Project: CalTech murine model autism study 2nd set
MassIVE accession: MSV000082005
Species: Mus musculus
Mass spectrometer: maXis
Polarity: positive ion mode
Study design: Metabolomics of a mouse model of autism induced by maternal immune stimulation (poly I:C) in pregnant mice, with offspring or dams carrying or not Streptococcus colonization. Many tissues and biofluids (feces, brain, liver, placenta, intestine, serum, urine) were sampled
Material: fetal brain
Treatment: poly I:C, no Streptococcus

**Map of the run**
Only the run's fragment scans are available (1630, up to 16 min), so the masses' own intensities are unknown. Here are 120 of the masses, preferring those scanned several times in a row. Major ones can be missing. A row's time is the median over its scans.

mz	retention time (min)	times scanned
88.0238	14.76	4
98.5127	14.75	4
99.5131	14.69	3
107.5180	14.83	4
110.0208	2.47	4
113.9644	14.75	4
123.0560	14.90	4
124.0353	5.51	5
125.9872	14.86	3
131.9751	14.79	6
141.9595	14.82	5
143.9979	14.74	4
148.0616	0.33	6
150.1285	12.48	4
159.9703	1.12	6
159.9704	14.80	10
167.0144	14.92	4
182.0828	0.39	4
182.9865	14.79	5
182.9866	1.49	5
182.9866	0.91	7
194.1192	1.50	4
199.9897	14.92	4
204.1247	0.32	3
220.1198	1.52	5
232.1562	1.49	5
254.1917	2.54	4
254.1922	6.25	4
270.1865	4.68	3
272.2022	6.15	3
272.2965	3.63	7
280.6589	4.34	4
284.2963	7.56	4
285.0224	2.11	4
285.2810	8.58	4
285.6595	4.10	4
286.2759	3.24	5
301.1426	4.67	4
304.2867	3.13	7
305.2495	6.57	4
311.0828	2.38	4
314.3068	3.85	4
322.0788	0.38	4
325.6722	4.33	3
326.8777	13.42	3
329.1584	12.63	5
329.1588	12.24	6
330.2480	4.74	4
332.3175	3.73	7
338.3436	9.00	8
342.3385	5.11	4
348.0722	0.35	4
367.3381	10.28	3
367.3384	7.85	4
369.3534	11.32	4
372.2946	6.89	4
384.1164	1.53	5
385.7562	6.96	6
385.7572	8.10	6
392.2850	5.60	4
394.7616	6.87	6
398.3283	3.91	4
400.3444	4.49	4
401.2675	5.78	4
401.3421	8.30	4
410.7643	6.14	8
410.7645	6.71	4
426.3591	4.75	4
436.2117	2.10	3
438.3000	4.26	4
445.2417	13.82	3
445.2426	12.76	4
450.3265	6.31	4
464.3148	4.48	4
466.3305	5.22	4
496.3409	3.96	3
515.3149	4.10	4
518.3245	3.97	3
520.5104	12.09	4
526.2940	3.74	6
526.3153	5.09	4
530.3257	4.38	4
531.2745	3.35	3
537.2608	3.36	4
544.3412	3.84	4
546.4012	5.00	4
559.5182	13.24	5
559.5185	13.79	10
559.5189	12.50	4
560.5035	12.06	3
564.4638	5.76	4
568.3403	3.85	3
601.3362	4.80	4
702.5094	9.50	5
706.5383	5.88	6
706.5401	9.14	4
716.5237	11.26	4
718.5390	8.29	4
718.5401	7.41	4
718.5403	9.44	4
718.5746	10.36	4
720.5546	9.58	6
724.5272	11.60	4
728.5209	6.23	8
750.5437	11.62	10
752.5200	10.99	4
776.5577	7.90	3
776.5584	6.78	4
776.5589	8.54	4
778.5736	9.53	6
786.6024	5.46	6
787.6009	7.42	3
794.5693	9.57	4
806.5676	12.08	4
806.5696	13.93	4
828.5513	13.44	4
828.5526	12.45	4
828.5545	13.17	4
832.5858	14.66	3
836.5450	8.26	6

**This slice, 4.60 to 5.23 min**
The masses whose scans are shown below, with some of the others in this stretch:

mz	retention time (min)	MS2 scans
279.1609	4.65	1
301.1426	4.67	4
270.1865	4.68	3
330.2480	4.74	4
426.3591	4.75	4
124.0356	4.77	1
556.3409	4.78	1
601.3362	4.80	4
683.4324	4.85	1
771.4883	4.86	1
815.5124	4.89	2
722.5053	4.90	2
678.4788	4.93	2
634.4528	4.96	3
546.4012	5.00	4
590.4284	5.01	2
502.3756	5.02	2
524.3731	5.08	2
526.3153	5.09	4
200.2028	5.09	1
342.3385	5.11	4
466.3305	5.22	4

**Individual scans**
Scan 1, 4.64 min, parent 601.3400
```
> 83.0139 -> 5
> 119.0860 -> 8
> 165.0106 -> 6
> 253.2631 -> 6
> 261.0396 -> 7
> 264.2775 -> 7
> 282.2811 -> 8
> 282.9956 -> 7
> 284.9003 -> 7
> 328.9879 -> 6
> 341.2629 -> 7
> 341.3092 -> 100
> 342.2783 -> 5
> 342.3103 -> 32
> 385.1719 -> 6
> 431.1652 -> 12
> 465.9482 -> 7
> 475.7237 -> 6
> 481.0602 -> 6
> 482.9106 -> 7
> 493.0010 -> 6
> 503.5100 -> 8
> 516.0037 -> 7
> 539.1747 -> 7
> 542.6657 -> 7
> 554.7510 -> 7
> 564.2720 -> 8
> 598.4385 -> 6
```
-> Best ion formula, uncertain: C27H54O12P+. A better scan would help confirm this.

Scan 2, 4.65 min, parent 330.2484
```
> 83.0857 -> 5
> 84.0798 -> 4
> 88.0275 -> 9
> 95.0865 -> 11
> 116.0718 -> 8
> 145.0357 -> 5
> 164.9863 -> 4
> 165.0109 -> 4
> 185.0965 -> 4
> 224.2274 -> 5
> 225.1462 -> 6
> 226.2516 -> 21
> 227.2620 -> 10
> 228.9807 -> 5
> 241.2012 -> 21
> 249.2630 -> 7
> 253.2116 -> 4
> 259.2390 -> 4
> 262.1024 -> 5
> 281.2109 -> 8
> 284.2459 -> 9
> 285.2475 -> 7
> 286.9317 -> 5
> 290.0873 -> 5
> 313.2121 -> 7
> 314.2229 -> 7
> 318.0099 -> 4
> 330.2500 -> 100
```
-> Fragments with one fitting formula: 116.0718 C5H10NO2+, 95.0865 C7H11+, 83.0857 C6H11+.

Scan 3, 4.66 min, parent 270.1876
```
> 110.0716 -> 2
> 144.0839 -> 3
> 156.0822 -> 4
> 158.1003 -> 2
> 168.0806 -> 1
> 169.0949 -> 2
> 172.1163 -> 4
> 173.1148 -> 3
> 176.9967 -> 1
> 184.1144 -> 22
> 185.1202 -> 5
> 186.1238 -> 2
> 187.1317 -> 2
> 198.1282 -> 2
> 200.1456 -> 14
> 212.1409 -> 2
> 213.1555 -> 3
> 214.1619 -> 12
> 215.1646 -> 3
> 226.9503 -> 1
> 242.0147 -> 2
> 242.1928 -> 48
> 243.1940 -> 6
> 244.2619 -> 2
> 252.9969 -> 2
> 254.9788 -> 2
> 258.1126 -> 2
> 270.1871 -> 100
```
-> Best ion formula, uncertain: C18H24NO+. A better scan would help confirm this.

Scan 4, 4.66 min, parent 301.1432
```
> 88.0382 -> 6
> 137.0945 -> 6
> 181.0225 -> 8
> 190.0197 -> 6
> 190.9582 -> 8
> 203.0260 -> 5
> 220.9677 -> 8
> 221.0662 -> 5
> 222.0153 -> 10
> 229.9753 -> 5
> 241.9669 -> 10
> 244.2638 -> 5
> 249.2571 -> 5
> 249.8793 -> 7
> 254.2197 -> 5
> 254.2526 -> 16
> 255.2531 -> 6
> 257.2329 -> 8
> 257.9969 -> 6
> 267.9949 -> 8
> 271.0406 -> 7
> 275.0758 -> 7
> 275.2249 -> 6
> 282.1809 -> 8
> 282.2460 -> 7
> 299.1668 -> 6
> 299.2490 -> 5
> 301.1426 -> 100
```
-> Best ion formula, uncertain: C16H22NaO4+. A better scan would help confirm this.

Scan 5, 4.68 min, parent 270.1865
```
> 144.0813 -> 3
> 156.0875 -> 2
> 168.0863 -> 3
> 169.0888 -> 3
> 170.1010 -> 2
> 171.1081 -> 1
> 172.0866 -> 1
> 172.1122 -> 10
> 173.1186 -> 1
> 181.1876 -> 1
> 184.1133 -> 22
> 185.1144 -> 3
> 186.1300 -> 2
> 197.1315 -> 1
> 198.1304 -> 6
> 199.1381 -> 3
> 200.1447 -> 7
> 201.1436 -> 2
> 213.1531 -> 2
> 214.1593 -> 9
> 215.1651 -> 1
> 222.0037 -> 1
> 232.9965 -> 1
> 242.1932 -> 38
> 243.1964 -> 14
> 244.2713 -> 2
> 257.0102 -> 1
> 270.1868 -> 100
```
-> Best ion formula, uncertain: C18H24NO+. A better scan would help confirm this.

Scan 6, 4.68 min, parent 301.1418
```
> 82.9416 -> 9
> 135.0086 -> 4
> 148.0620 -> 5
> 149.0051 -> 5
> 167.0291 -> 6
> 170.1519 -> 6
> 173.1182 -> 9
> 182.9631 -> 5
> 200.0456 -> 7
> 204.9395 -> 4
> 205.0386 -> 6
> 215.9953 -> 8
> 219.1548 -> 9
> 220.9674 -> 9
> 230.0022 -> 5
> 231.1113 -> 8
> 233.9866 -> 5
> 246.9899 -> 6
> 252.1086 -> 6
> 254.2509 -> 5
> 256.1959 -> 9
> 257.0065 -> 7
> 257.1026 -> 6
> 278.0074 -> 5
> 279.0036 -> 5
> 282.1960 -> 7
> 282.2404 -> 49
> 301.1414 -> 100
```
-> Best ion formula, uncertain: C16H22NaO4+. A better scan would help confirm this.

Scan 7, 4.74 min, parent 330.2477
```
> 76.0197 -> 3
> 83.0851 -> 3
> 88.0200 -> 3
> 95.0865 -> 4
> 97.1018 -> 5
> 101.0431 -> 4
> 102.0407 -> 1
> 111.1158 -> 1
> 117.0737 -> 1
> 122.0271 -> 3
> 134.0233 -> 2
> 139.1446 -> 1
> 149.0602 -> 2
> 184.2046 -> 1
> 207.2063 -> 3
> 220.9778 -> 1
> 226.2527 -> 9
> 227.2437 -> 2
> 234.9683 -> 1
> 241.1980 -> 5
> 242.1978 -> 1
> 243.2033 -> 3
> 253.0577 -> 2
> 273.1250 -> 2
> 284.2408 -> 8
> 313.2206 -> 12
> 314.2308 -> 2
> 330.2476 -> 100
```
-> Ranked ion formulas (unconfirmed): C18H36NO2S+, score 0.46. Neutral losses: NH3 to 313.2206. Fragments with one fitting formula: 97.1018 C7H13+, 95.0865 C7H11+, 83.0851 C6H11+.

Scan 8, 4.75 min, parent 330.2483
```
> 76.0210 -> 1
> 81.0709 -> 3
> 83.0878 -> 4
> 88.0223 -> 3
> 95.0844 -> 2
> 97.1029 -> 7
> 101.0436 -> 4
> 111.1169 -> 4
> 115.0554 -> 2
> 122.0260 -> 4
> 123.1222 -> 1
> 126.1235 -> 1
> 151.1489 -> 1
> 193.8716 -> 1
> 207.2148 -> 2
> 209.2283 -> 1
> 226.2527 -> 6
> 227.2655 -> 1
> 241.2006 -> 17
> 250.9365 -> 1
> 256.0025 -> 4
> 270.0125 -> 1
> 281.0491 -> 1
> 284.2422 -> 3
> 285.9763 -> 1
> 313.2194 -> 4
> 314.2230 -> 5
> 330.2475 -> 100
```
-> Neutral losses: CH2O2 to 284.2422. Fragments with one fitting formula: 151.1489 C11H19+, 115.0554 C9H7+, 111.1169 C8H15+, 81.0709 C6H9+.

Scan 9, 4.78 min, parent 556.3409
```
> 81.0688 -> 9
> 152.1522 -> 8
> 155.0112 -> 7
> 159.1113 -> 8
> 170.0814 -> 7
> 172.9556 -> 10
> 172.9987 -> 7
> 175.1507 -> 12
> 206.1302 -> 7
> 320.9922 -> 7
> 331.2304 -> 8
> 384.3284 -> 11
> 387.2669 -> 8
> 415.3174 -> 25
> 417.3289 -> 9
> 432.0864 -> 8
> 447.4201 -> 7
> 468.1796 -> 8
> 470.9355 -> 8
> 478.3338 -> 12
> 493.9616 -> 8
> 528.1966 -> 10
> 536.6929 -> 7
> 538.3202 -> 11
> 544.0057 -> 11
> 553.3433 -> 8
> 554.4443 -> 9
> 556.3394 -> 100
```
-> Assigned ions: 384.3284 C26H42NO+, 331.2304 C21H31O3+, 170.0814 C8H12NO3+, 155.0112 C3H8O5P+. Best ion formula, uncertain: C29H51NO7P+.

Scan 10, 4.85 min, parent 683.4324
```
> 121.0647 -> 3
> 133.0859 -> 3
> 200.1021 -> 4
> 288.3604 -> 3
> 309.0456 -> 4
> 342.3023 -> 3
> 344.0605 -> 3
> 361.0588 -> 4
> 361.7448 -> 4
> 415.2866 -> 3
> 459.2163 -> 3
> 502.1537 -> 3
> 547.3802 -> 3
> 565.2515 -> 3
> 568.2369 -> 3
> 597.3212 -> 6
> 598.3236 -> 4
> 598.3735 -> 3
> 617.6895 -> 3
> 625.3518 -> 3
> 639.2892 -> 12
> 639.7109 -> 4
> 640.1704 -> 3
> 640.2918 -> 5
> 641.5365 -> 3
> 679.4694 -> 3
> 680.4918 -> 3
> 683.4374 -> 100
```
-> Best ion formula, uncertain: C35H64NaO11+. This ion alone may not settle the call.

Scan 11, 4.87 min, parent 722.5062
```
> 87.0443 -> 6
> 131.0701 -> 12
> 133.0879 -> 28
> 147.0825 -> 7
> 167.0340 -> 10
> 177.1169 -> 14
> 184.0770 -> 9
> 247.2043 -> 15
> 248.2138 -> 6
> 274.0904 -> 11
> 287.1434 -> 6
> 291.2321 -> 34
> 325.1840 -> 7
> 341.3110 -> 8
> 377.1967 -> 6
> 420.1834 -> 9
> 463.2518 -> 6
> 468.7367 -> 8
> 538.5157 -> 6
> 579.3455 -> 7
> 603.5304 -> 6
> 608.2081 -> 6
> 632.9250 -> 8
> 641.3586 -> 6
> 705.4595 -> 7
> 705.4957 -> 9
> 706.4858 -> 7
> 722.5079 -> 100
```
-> Best ion formula, uncertain: C37H72NO12+.

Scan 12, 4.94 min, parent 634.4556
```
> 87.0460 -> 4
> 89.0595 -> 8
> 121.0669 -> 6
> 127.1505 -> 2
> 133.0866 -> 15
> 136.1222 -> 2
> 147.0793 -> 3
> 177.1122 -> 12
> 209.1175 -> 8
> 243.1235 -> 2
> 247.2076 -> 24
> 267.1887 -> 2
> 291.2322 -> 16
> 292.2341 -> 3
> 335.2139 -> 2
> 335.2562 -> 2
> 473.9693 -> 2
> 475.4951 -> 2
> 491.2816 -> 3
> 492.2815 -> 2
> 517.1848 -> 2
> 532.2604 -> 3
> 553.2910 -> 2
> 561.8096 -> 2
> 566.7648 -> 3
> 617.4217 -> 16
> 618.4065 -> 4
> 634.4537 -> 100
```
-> [M+NH4]+ of C33H60O10; best candidate, uncertain: Nonoxynol-9, CCCCCCCCCc1ccc(OCCOCCOCCOCCOCCOCCOCCOCCOCCO)cc1. A better scan would help confirm this.
Possible structures for C33H60O10 [M+NH4]+ (probability):
Nonoxynol-9, CCCCCCCCCc1ccc(OCCOCCOCCOCCOCCOCCOCCOCCOCCO)cc1 (52%)
none of these (48%)

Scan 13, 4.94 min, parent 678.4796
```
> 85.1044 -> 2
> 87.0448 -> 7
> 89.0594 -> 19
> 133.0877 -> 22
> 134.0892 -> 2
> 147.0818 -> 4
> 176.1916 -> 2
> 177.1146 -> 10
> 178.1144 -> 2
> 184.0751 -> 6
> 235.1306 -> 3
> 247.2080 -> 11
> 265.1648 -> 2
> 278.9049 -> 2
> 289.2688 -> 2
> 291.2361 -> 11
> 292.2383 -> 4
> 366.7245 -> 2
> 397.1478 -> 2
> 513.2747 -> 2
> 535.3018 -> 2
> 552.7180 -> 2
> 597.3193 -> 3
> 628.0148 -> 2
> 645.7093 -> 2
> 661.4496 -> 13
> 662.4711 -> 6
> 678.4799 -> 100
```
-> Assigned product ions: 661.4496 C35H65O11+, 247.2080 C17H27O+, 184.0751 C12H10NO+, 147.0818 C10H11O+, 89.0594 C4H9O2+, 87.0448 C4H7O2+. Best ion formula, uncertain: C35H68NO11+.

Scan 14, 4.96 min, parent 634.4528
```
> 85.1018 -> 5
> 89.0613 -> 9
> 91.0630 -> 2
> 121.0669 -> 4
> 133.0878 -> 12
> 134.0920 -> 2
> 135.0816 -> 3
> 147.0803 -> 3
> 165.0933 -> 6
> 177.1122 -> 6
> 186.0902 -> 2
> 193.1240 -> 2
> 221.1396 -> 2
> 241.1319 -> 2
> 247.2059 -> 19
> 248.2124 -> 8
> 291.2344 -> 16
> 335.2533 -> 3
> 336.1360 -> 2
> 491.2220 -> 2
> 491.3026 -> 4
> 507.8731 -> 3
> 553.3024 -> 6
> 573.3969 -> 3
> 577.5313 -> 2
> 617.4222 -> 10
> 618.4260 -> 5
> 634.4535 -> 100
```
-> Composition C33H64NO10+; not identified further. A better scan would help confirm this.

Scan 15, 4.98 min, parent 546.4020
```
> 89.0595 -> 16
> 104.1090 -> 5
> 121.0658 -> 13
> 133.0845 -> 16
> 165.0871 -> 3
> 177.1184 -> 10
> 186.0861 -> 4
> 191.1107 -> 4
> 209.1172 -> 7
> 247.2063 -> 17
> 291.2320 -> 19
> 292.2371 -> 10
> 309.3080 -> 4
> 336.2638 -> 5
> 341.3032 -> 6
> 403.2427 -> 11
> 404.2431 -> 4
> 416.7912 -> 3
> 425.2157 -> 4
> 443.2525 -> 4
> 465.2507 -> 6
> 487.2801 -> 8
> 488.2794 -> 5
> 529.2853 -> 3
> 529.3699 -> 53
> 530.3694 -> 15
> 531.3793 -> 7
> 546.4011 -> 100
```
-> Assigned product ions: 530.3694 C28H52NO8+, 291.2320 C19H31O2+, 247.2063 C17H27O+. Best ion formula, uncertain: C29H56NO8+.

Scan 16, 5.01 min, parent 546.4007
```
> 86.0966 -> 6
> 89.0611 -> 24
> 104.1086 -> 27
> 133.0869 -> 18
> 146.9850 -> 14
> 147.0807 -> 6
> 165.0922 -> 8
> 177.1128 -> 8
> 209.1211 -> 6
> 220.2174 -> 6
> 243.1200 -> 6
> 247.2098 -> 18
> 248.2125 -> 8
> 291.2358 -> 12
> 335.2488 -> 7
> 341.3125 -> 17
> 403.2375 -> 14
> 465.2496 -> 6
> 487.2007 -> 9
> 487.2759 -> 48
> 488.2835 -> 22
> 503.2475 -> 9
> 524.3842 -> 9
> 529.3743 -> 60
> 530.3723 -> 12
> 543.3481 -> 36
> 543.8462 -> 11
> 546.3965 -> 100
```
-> Neutral losses: NH3 to 529.3743. Fragments with one fitting formula: 89.0611 C4H9O2+, 86.0966 C5H12N+. Commonly read as 89.0611 (polyethylene glycol unit), though other structures fit.

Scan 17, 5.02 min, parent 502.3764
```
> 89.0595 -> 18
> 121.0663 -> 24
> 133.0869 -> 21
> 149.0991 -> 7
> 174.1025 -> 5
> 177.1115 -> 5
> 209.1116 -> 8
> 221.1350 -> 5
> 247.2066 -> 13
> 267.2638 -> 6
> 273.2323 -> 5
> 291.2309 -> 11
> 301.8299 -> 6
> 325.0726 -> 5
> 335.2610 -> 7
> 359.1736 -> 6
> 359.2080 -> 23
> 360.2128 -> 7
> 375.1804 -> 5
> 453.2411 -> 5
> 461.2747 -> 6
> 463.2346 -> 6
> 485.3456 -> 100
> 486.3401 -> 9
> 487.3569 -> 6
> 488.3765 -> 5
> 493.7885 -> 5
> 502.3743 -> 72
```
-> Fragment formulas: 485.3456 C27H49O7+, 359.2080 C18H31O7+, 247.2066 C17H27O+, 121.0663 C8H9O+. Best ion formula, uncertain: C27H52NO7+.
Possible structures for C27H48O7 [M+NH4]+ (probability):
CCCCCCCCCc1ccc(OCCOCCOCCOCCOCCOCCO)cc1 (22%)
CCCCCCCCCc1ccccc1OCCOCCOCCOCCOCCOCCO (5%)
none of these (73%)

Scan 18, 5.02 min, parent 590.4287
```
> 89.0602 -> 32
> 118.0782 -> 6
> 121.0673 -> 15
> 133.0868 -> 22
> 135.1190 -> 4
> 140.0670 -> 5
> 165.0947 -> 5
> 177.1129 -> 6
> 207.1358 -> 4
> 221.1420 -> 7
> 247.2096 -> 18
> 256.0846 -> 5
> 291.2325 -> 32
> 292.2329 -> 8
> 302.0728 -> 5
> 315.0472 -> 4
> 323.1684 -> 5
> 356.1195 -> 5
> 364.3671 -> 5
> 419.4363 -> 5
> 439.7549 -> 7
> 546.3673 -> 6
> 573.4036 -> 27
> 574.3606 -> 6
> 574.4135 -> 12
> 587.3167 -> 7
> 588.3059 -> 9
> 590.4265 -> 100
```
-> Fragment formulas: 573.4036 C31H57O9+, 546.3673 C28H52NO9+, 291.2325 C19H31O2+. Best ion formula, uncertain: C31H60NO9+.

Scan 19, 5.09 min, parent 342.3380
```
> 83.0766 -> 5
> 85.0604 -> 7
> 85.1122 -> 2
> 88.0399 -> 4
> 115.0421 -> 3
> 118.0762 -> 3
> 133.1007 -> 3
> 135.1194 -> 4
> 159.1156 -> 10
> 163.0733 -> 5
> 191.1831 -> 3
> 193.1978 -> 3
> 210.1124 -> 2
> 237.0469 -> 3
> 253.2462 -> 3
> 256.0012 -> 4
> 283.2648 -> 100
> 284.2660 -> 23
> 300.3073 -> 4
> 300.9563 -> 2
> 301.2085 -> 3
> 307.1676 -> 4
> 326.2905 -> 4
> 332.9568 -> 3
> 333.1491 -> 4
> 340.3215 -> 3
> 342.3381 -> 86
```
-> Best ion formula, uncertain: C21H44NO2+. A better scan would help confirm this.

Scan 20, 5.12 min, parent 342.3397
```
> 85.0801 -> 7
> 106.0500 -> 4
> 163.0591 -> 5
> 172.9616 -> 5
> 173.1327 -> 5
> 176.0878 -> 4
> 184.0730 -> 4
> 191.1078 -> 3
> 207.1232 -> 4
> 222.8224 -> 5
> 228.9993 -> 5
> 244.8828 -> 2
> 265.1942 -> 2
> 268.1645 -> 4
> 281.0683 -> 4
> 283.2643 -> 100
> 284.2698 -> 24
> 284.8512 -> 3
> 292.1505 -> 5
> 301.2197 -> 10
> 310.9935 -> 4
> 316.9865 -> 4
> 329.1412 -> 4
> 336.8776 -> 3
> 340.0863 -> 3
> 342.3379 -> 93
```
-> Best ion formula, uncertain: C21H44NO2+. A better scan would help confirm this.

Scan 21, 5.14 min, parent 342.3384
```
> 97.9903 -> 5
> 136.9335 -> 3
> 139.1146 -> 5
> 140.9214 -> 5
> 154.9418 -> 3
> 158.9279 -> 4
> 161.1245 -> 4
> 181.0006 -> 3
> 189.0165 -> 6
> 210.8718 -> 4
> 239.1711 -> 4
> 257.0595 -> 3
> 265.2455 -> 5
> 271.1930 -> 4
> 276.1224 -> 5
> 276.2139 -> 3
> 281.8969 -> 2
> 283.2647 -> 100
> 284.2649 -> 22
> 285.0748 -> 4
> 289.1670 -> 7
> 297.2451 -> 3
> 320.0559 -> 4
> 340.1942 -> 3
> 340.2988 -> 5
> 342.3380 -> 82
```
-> Best ion formula, uncertain: C21H44NO2+.
Possible structures for C21H44NO2 [M]+ (probability):
hexadecanoylcholine, CCCCCCCCCCCCCCCC(=O)OCC[N+](C)(C)C (22%)
none of these (78%)

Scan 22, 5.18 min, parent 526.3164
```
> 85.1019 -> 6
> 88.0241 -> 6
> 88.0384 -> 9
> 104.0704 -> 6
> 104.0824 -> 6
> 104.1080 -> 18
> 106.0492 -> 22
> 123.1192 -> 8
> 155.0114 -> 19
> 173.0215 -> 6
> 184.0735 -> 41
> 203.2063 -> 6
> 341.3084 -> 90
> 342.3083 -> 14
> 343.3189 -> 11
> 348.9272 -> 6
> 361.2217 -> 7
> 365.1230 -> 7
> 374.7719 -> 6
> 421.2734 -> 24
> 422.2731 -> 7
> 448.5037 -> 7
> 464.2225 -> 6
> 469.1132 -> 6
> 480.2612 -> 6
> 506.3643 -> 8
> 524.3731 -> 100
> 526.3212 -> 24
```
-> Fragment formulas: 421.2734 C21H42O6P+, 341.3084 C21H41O3+, 184.0735 C5H15NO4P+, 106.0492 C3H8NO3+. Composition C24H49NO9P+; not identified further. Class: Glycerophospholipids.

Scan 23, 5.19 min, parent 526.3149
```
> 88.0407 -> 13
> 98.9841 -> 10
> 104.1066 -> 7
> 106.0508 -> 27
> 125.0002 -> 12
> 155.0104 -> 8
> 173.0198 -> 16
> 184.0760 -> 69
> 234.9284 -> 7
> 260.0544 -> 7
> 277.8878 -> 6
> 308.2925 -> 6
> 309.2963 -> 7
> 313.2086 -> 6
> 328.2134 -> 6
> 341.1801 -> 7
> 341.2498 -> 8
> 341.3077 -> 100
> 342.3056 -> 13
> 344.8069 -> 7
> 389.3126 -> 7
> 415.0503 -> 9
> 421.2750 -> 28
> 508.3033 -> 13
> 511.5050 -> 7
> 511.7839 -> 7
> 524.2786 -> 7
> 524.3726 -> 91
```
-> Fragment formulas: 508.3033 C24H47NO8P+, 421.2750 C21H42O6P+, 341.3077 C21H41O3+, 184.0760 C12H10NO+, 106.0508 C3H8NO3+, 88.0407 C3H6NO2+. Likely the lipid LPS 18:0 (C24H48NO9P, [M+H]+).

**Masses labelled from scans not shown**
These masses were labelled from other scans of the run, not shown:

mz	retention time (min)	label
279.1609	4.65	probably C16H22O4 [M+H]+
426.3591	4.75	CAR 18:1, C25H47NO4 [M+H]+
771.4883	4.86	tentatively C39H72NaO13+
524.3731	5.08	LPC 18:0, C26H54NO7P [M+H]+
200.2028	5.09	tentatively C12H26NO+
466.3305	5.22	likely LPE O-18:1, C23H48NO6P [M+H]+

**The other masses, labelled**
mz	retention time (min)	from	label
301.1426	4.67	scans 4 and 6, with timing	probably [M+Na]+ of the molecule that gives 279.1609 (C16H22O4)
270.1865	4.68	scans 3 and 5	tentatively C18H24NO+
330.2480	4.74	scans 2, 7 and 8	unassigned
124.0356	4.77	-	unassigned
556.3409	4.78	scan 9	tentatively C29H51NO7P+
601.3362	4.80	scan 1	tentatively C27H54O12P+
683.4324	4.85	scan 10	tentatively C35H64NaO11+
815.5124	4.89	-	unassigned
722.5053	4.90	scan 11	tentatively C37H72NO12+, in a PEG-type series, so probably a contaminant
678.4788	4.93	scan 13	tentatively C35H68NO11+, in a PEG-type series, so probably a contaminant
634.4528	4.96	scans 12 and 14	tentatively Nonoxynol-9, C33H60O10 [M+NH4]+, usually a lab contaminant
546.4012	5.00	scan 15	tentatively C29H56NO8+, in a PEG-type series, so probably a contaminant
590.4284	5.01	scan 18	tentatively C31H60NO9+, in a PEG-type series, so probably a contaminant
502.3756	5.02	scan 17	tentatively C27H52NO7+, in a PEG-type series, so probably a contaminant
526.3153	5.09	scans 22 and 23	likely LPS 18:0, C24H48NO9P [M+H]+
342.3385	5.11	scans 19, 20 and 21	tentatively C21H44NO2+

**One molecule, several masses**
- At 4.65 min, 2 masses probably come from one molecule, C16H22O4: 279.1609 [M+H]+ and 301.1426 [M+Na]+.